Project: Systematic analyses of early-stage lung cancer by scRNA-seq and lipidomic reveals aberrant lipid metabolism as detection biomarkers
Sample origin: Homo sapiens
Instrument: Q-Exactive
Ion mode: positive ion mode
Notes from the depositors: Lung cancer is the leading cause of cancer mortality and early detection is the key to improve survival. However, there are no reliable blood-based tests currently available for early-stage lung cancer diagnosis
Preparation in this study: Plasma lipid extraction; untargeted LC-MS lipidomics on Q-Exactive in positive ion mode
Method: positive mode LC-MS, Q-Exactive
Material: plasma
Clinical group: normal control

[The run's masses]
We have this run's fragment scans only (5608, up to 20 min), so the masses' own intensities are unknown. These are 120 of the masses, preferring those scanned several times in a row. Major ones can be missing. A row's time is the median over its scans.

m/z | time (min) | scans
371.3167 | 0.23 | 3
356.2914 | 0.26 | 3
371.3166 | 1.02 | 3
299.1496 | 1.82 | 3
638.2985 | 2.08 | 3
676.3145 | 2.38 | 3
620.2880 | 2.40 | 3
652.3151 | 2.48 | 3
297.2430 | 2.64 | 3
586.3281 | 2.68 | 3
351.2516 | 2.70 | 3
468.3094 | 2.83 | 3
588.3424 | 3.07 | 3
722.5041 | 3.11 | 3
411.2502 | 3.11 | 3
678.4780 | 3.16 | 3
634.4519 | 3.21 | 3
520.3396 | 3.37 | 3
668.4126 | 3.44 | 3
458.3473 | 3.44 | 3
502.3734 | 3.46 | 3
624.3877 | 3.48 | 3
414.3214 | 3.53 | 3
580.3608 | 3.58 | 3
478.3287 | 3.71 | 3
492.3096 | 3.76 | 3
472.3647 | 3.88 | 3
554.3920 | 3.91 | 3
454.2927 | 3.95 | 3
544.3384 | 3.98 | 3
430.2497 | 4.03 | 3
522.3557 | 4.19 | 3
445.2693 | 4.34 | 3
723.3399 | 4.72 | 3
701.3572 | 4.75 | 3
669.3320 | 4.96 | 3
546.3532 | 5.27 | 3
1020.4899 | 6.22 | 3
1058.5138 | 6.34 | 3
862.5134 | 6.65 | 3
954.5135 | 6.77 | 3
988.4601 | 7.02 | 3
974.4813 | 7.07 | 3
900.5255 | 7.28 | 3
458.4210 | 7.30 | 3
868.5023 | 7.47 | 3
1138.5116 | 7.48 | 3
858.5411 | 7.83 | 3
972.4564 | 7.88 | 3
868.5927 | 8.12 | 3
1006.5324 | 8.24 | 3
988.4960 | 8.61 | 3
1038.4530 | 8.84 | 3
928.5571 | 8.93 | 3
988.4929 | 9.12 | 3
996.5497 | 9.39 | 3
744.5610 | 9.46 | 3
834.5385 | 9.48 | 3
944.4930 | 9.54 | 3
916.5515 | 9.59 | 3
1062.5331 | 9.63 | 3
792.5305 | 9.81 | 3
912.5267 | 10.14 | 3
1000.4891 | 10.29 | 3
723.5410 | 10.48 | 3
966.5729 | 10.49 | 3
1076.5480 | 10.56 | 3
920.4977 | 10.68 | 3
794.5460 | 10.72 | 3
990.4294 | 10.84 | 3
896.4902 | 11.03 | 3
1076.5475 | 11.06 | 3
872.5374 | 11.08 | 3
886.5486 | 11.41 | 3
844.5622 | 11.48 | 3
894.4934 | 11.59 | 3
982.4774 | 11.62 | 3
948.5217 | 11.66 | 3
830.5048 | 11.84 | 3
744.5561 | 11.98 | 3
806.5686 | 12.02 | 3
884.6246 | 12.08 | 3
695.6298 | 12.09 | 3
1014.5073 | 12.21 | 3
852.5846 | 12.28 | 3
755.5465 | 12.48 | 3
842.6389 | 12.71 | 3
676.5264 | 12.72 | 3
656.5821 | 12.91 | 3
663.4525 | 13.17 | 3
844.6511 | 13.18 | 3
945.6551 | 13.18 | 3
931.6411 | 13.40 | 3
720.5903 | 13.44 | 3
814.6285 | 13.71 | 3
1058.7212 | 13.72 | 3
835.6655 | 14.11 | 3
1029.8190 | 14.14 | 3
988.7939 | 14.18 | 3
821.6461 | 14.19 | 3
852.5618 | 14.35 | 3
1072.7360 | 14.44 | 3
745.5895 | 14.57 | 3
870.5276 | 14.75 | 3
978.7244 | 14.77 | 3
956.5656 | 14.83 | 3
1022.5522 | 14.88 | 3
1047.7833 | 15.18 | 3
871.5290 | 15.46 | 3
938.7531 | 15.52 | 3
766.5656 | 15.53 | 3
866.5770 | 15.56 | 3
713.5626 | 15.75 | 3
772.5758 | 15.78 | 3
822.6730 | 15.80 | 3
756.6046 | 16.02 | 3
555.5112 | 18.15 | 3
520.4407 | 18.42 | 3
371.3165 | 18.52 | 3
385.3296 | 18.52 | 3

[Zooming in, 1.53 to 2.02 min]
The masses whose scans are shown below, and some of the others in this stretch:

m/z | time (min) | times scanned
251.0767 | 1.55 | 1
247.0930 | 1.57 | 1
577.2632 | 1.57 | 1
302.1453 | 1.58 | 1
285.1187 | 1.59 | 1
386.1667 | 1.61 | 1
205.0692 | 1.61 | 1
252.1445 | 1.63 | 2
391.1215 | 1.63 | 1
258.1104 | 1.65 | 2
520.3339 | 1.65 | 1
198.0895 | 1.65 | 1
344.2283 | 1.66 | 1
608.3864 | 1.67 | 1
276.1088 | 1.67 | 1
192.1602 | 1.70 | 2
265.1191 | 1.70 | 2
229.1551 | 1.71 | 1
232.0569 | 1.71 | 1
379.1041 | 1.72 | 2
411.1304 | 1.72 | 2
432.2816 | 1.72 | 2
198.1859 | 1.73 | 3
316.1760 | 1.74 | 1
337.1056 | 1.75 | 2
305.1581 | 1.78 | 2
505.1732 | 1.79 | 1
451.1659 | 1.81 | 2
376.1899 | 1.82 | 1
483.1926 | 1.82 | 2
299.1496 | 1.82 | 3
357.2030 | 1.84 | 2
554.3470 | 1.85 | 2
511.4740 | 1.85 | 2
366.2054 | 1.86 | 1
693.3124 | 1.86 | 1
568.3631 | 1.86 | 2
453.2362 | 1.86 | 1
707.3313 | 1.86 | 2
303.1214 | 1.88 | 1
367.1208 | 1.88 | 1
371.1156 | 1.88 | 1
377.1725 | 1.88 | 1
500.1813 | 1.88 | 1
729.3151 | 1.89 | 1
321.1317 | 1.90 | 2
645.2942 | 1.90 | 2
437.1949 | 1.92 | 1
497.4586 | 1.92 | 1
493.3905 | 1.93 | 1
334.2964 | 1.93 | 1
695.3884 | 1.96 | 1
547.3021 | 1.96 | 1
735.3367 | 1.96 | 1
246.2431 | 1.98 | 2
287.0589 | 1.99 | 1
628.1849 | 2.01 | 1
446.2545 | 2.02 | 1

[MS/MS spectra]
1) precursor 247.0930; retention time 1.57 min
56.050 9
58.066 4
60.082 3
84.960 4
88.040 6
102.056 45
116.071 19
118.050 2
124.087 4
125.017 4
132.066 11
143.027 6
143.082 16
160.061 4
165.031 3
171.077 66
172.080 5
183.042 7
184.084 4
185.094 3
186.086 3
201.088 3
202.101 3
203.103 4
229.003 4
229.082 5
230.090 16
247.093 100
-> Tentative composition C9H15N2O6+. Estimated probability 0.53.
Assigned peaks: m/z 56.050 C3H6N+; m/z 58.066 C3H8N+; m/z 60.082 C3H10N+; m/z 88.040 C3H6NO2+; m/z 102.056 C4H8NO2+; m/z 116.071 C5H10NO2+; m/z 132.066 C5H10NO3+; m/z 143.082 C6H11N2O2+; m/z 160.061 C6H10NO4+; m/z 171.077 C7H11N2O3+; m/z 183.042 C7H7N2O4+; m/z 185.094 C8H13N2O3+; m/z 201.088 C8H13N2O4+; m/z 203.103 C8H15N2O4+; m/z 229.082 C9H13N2O5+; m/z 247.093 precursor

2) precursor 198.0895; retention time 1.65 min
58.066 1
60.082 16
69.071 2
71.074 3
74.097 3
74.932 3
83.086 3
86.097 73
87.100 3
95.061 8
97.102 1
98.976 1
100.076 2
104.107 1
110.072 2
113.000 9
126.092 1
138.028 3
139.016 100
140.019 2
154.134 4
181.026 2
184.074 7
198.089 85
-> Level 3: related to the [M+H]+ ion of Phosphocholine, C[N+](C)(C)CCOP(=O)([O-])O, with +CH2 (+14.0157 Da). Ion C6H17NO4P+, neutral C6H16NO4P. The formula is firmer than the structure.
Assigned peaks: m/z 58.066 C3H8N+; m/z 60.082 C3H10N+; m/z 74.097 C4H12N+; m/z 86.097 C5H12N+; m/z 104.107 C5H14NO+; m/z 113.000 CH6O4P+; m/z 139.016 C3H8O4P+; m/z 198.089 precursor

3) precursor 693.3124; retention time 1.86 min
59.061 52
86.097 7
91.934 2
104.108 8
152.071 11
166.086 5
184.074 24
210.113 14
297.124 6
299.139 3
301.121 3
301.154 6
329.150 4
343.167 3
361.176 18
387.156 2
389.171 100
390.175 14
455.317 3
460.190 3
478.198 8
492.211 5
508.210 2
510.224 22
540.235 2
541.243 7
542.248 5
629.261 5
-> Low-mass fragments fit 104.108 C5H14NO+, 86.097 C5H12N+, 59.061 C2H7N2+.

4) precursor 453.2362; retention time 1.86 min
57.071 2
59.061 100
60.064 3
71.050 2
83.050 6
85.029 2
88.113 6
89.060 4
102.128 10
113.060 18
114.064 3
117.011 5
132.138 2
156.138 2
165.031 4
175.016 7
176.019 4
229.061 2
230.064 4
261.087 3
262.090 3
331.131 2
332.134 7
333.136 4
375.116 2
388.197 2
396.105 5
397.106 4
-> Low-mass fragments fit 102.128 C6H16N+, 88.113 C5H14N+, 59.061 C2H7N2+.

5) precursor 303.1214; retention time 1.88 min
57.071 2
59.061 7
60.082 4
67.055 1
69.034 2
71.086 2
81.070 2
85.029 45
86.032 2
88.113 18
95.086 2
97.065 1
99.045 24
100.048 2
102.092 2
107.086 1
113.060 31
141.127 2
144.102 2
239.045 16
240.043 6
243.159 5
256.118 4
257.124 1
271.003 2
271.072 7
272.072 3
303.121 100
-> Low-mass fragments fit 88.113 C5H14N+, 85.029 C4H5O2+, 60.082 C3H10N+, 59.061 C2H7N2+. Possible markers: 85.029 (the acylcarnitine marker).

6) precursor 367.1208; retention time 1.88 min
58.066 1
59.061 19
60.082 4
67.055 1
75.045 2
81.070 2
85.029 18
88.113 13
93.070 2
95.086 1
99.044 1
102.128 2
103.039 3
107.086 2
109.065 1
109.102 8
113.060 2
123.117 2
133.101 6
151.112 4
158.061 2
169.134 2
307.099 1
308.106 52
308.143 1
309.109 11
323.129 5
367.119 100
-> Low-mass fragments fit 133.101 C10H13+, 109.102 C8H13+, 103.039 C4H7O3+, 88.113 C5H14N+, 85.029 C4H5O2+, 60.082 C3H10N+, 59.061 C2H7N2+. Possible markers: 85.029 (the acylcarnitine marker).

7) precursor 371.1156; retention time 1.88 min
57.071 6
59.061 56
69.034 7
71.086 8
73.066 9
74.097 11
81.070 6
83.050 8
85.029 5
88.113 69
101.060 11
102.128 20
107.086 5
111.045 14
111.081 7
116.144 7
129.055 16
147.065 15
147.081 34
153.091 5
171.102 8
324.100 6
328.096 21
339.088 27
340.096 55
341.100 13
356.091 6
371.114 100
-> Low-mass fragments fit 116.144 C7H18N+, 107.086 C8H11+, 102.128 C6H16N+, 88.113 C5H14N+, 85.029 C4H5O2+, 81.070 C6H9+, 74.097 C4H12N+, 71.086 C5H11+, 59.061 C2H7N2+, 57.071 C4H9+.

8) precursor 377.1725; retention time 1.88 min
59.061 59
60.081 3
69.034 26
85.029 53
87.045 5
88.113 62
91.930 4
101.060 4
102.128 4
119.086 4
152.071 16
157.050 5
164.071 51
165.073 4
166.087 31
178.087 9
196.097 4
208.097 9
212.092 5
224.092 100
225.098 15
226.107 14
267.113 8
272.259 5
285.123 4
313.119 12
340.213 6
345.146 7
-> Low-mass fragments fit 88.113 C5H14N+, 87.045 C4H7O2+, 85.029 C4H5O2+, 59.061 C2H7N2+. Possible markers: 85.029 (the acylcarnitine marker). Ranked ion formulas (unconfirmed): C19H25N2O6+ 0.12.

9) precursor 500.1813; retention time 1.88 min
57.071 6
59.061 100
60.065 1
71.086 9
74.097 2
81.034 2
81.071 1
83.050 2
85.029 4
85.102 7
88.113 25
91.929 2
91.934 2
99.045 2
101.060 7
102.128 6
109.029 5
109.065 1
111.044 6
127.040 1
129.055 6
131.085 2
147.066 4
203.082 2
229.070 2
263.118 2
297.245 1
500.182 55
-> Low-mass fragments fit 102.128 C6H16N+, 88.113 C5H14N+, 85.102 C6H13+, 71.086 C5H11+, 59.061 C2H7N2+, 57.071 C4H9+.

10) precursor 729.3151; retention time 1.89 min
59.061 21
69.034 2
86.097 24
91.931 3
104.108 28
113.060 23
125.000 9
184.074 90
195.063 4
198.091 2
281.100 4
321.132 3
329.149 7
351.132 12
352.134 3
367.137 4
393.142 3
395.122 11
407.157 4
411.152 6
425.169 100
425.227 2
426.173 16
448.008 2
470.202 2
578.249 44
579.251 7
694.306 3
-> Low-mass fragments fit 104.108 C5H14NO+, 86.097 C5H12N+, 59.061 C2H7N2+. Possible markers: 104.108 (choline). Ranked ion formulas (unconfirmed): C39H45N4O10+ 0.16.

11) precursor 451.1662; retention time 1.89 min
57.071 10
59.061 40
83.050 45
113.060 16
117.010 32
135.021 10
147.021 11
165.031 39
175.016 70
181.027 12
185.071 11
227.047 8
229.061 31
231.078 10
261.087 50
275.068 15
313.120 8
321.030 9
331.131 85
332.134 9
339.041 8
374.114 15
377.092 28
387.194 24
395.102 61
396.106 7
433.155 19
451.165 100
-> Low-mass fragments fit 59.061 C2H7N2+, 57.071 C4H9+. Ranked ion formulas (unconfirmed): C21H28N2O7P+ 0.09.

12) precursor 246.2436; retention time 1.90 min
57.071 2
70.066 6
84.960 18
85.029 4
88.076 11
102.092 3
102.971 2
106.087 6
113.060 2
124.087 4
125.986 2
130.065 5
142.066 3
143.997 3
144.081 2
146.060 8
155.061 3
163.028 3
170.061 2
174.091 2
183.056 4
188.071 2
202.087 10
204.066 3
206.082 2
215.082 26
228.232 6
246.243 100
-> Ion formula C14H32NO2+; adduct and structure open.

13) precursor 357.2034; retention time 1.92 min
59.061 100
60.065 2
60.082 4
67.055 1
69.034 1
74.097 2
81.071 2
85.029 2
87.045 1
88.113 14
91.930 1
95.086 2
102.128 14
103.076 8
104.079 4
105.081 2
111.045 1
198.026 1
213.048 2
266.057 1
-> Tentative composition C22H29O4+. A better scan would help confirm this. Some main peaks are unassigned, so the spectrum may be mixed.

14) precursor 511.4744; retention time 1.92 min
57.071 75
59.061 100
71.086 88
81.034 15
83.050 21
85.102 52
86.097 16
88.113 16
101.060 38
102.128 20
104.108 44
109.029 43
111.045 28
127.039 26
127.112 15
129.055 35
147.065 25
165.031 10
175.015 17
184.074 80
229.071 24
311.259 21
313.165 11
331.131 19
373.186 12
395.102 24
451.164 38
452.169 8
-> Low-mass fragments fit 104.108 C5H14NO+, 102.128 C6H16N+, 88.113 C5H14N+, 86.097 C5H12N+, 85.102 C6H13+, 71.086 C5H11+, 59.061 C2H7N2+, 57.071 C4H9+. Possible markers: 104.108 (choline).

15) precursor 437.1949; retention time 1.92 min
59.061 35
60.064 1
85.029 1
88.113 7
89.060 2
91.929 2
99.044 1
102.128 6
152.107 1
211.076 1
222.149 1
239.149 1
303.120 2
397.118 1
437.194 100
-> Low-mass fragments fit 102.128 C6H16N+, 88.113 C5H14N+, 59.061 C2H7N2+.

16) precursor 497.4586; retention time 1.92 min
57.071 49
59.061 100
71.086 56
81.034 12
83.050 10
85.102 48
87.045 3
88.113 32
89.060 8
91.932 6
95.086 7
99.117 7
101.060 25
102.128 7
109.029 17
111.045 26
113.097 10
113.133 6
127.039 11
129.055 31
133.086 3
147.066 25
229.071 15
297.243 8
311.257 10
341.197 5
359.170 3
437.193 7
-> Ion formula C31H61O4+; adduct and structure open. Estimated probability 0.95. Likely class: Fatty Acyls. A better scan would help confirm this.
Assigned peaks: m/z 57.071 C4H9+; m/z 71.086 C5H11+; m/z 81.034 C5H5O+; m/z 83.050 C5H7O+; m/z 85.102 C6H13+; m/z 95.086 C7H11+; m/z 99.117 C7H15+; m/z 101.060 C5H9O2+; m/z 109.029 C6H5O2+; m/z 111.045 C6H7O2+; m/z 113.097 C7H13O+; m/z 113.133 C8H17+; m/z 127.039 C6H7O3+; m/z 129.055 C6H9O3+; m/z 147.066 C6H11O4+; m/z 297.243 C18H33O3+; m/z 311.257 C19H35O3+

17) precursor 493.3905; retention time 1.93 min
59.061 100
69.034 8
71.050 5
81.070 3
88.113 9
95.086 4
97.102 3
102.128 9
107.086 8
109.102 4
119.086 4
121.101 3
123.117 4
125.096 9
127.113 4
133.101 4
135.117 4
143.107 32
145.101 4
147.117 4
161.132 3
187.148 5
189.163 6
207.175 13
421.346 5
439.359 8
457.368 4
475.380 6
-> Tentative composition C30H53O5+. A better scan would help confirm this. Some main peaks are unassigned, so the spectrum may be mixed.

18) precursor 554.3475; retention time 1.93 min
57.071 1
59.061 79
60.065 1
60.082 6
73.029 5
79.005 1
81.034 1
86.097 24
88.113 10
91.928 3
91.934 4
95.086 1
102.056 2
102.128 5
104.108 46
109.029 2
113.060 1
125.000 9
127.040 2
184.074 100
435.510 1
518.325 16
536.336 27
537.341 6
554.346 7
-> Tentatively the lipid PC 18:0;O (C26H52NO9P, [M+H]+). Estimated probability 0.53.
Assigned peaks: m/z 60.082 C3H10N+; m/z 73.029 C3H5O2+; m/z 86.097 C5H12N+; m/z 88.113 C5H14N+; m/z 102.128 C6H16N+; m/z 104.108 C5H14NO+; m/z 125.000 C2H6O4P+; m/z 518.325 C26H49NO7P+; m/z 536.336 C26H51NO8P+; m/z 554.346 precursor

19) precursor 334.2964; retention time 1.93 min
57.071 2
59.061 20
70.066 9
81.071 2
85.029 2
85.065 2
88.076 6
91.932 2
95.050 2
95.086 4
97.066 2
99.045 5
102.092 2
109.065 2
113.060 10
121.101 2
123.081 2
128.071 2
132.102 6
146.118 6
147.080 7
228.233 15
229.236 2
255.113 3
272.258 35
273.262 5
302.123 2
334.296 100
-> Tentative composition C18H40NO4+. A better scan would help confirm this. Estimated probability 0.82.
Assigned peaks: m/z 57.071 C4H9+; m/z 70.066 C4H8N+; m/z 81.071 C6H9+; m/z 85.029 C4H5O2+; m/z 85.065 C5H9O+; m/z 88.076 C4H10NO+; m/z 95.050 C6H7O+; m/z 95.086 C7H11+; m/z 97.066 C6H9O+; m/z 99.045 C5H7O2+; m/z 102.092 C5H12NO+; m/z 109.065 C7H9O+; m/z 113.060 C6H9O2+; m/z 121.101 C9H13+; m/z 123.081 C8H11O+; m/z 128.071 C6H10NO2+; m/z 132.102 C6H14NO2+; m/z 146.118 C7H16NO2+; m/z 228.233 C14H30NO+; m/z 272.258 C16H34NO2+; m/z 334.296 precursor

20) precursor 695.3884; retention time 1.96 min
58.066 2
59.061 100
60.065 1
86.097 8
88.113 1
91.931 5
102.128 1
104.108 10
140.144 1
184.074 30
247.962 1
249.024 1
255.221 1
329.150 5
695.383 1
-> Low-mass fragments fit 104.108 C5H14NO+, 86.097 C5H12N+, 59.061 C2H7N2+.

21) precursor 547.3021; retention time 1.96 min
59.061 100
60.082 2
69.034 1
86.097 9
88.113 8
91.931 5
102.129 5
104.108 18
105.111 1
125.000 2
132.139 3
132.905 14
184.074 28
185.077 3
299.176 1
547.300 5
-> Tentative composition C29H43N2O8+. Another ion of the same compound would help confirm this. Estimated probability 0.56.
Assigned peaks: m/z 59.061 C2H7N2+; m/z 86.097 C5H12N+; m/z 88.113 C5H14N+; m/z 102.129 C6H16N+; m/z 104.108 C5H14NO+; m/z 547.300 precursor

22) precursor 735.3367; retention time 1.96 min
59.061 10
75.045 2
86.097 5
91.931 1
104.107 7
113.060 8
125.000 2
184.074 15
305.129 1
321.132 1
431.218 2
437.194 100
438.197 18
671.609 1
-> Low-mass fragments fit 104.107 C5H14NO+, 86.097 C5H12N+, 59.061 C2H7N2+.

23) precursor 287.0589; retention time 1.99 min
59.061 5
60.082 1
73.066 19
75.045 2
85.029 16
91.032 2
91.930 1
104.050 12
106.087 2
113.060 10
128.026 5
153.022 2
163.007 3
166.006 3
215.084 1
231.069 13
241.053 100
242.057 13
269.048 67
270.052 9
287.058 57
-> Formula C15H11ClN2O2, ion [M+H]+. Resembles Oxazepam (O=C1Nc2ccc(Cl)cc2C(c2ccccc2)=NC1O) but not peak for peak; possibly an isomer. Belongs to Organoheterocyclic compounds / Benzodiazepines.
Assigned peaks: m/z 104.050 C7H6N+; m/z 128.026 C6H7ClN+; m/z 153.022 C7H6ClN2+; m/z 163.007 C8H4ClN2+; m/z 166.006 C8H5ClNO+; m/z 231.069 C13H12ClN2+; m/z 241.053 C14H10ClN2+; m/z 269.048 C15H10ClN2O+; m/z 287.058 precursor

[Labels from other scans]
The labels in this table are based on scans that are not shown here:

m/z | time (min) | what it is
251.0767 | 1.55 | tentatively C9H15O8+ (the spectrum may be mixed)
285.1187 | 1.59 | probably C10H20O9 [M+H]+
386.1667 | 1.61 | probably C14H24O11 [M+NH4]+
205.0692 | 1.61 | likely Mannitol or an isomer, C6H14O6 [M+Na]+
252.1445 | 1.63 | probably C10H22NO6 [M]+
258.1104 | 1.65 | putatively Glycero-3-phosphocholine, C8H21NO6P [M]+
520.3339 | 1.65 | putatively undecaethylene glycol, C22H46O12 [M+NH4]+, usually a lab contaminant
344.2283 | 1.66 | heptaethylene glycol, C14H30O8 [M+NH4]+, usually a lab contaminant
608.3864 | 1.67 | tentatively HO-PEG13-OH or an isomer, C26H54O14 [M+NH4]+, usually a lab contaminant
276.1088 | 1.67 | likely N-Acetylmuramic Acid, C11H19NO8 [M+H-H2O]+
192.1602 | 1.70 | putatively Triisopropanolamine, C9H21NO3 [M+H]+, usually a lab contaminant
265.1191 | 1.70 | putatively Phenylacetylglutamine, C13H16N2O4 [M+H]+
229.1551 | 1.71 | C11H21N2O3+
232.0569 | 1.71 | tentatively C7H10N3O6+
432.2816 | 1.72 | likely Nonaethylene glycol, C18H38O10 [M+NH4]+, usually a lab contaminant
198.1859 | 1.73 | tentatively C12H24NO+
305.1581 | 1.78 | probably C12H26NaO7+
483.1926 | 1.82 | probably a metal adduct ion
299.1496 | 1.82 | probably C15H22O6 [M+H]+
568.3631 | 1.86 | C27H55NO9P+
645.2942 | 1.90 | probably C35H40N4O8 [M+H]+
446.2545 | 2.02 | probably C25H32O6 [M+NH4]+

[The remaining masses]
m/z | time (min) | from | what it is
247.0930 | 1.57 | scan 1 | tentatively C9H15N2O6+
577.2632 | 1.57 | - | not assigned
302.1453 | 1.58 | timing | probably [M+NH4]+ of the molecule that gives 285.1187 (C10H20O9)
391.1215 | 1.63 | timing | probably [M+Na]+ of the molecule that gives 386.1667 (C14H24O11)
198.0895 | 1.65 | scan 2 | probably C6H16NO4P [M+H]+
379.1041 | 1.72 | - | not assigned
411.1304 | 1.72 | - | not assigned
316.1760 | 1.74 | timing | probably [M+NH4]+ of the molecule that gives 299.1496 (C15H22O6)
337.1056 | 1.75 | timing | probably [M+K]+ of the molecule that gives 299.1496 (C15H22O6)
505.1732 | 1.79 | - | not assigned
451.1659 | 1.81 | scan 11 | not assigned
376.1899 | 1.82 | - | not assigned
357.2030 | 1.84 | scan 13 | tentatively C22H29O4+ (the spectrum may be mixed)
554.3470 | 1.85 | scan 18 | tentatively PC 18:0;O, C26H52NO9P [M+H]+
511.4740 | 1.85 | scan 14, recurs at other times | not assigned (perhaps background, or a peak's tail)
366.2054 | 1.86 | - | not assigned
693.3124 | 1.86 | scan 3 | not assigned
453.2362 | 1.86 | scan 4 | not assigned
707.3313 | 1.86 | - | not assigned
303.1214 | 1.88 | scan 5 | not assigned
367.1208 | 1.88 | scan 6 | not assigned
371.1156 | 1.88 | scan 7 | not assigned
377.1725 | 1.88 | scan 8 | not assigned
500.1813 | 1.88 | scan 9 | not assigned
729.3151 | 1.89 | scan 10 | not assigned
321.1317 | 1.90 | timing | probably [M+Na]+ of the molecule that gives 299.1496 (C15H22O6)
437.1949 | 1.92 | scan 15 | not assigned
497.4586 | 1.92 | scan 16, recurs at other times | probably C31H61O4+ (perhaps background, or a peak's tail)
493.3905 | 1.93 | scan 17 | tentatively C30H53O5+ (the spectrum may be mixed)
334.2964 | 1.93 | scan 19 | tentatively C18H40NO4+
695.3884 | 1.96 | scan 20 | not assigned
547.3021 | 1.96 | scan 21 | tentatively C29H43N2O8+
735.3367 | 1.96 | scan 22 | not assigned
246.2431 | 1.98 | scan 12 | probably C14H32NO2+
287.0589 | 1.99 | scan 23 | tentatively Oxazepam or an isomer, C15H11ClN2O2 [M+H]+
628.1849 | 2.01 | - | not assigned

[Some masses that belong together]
- At 1.59 min, 2 masses probably come from one molecule, C10H20O9: 285.1187 [M+H]+ and 302.1453 [M+NH4]+.
- At 1.61 min, 2 masses probably come from one molecule, C14H24O11: 386.1667 [M+NH4]+ and 391.1215 [M+Na]+.
- At 1.82 min, 4 masses probably come from one molecule, C15H22O6: 299.1496 [M+H]+, 321.1317 [M+Na]+, 316.1760 [M+NH4]+ and 337.1056 [M+K]+.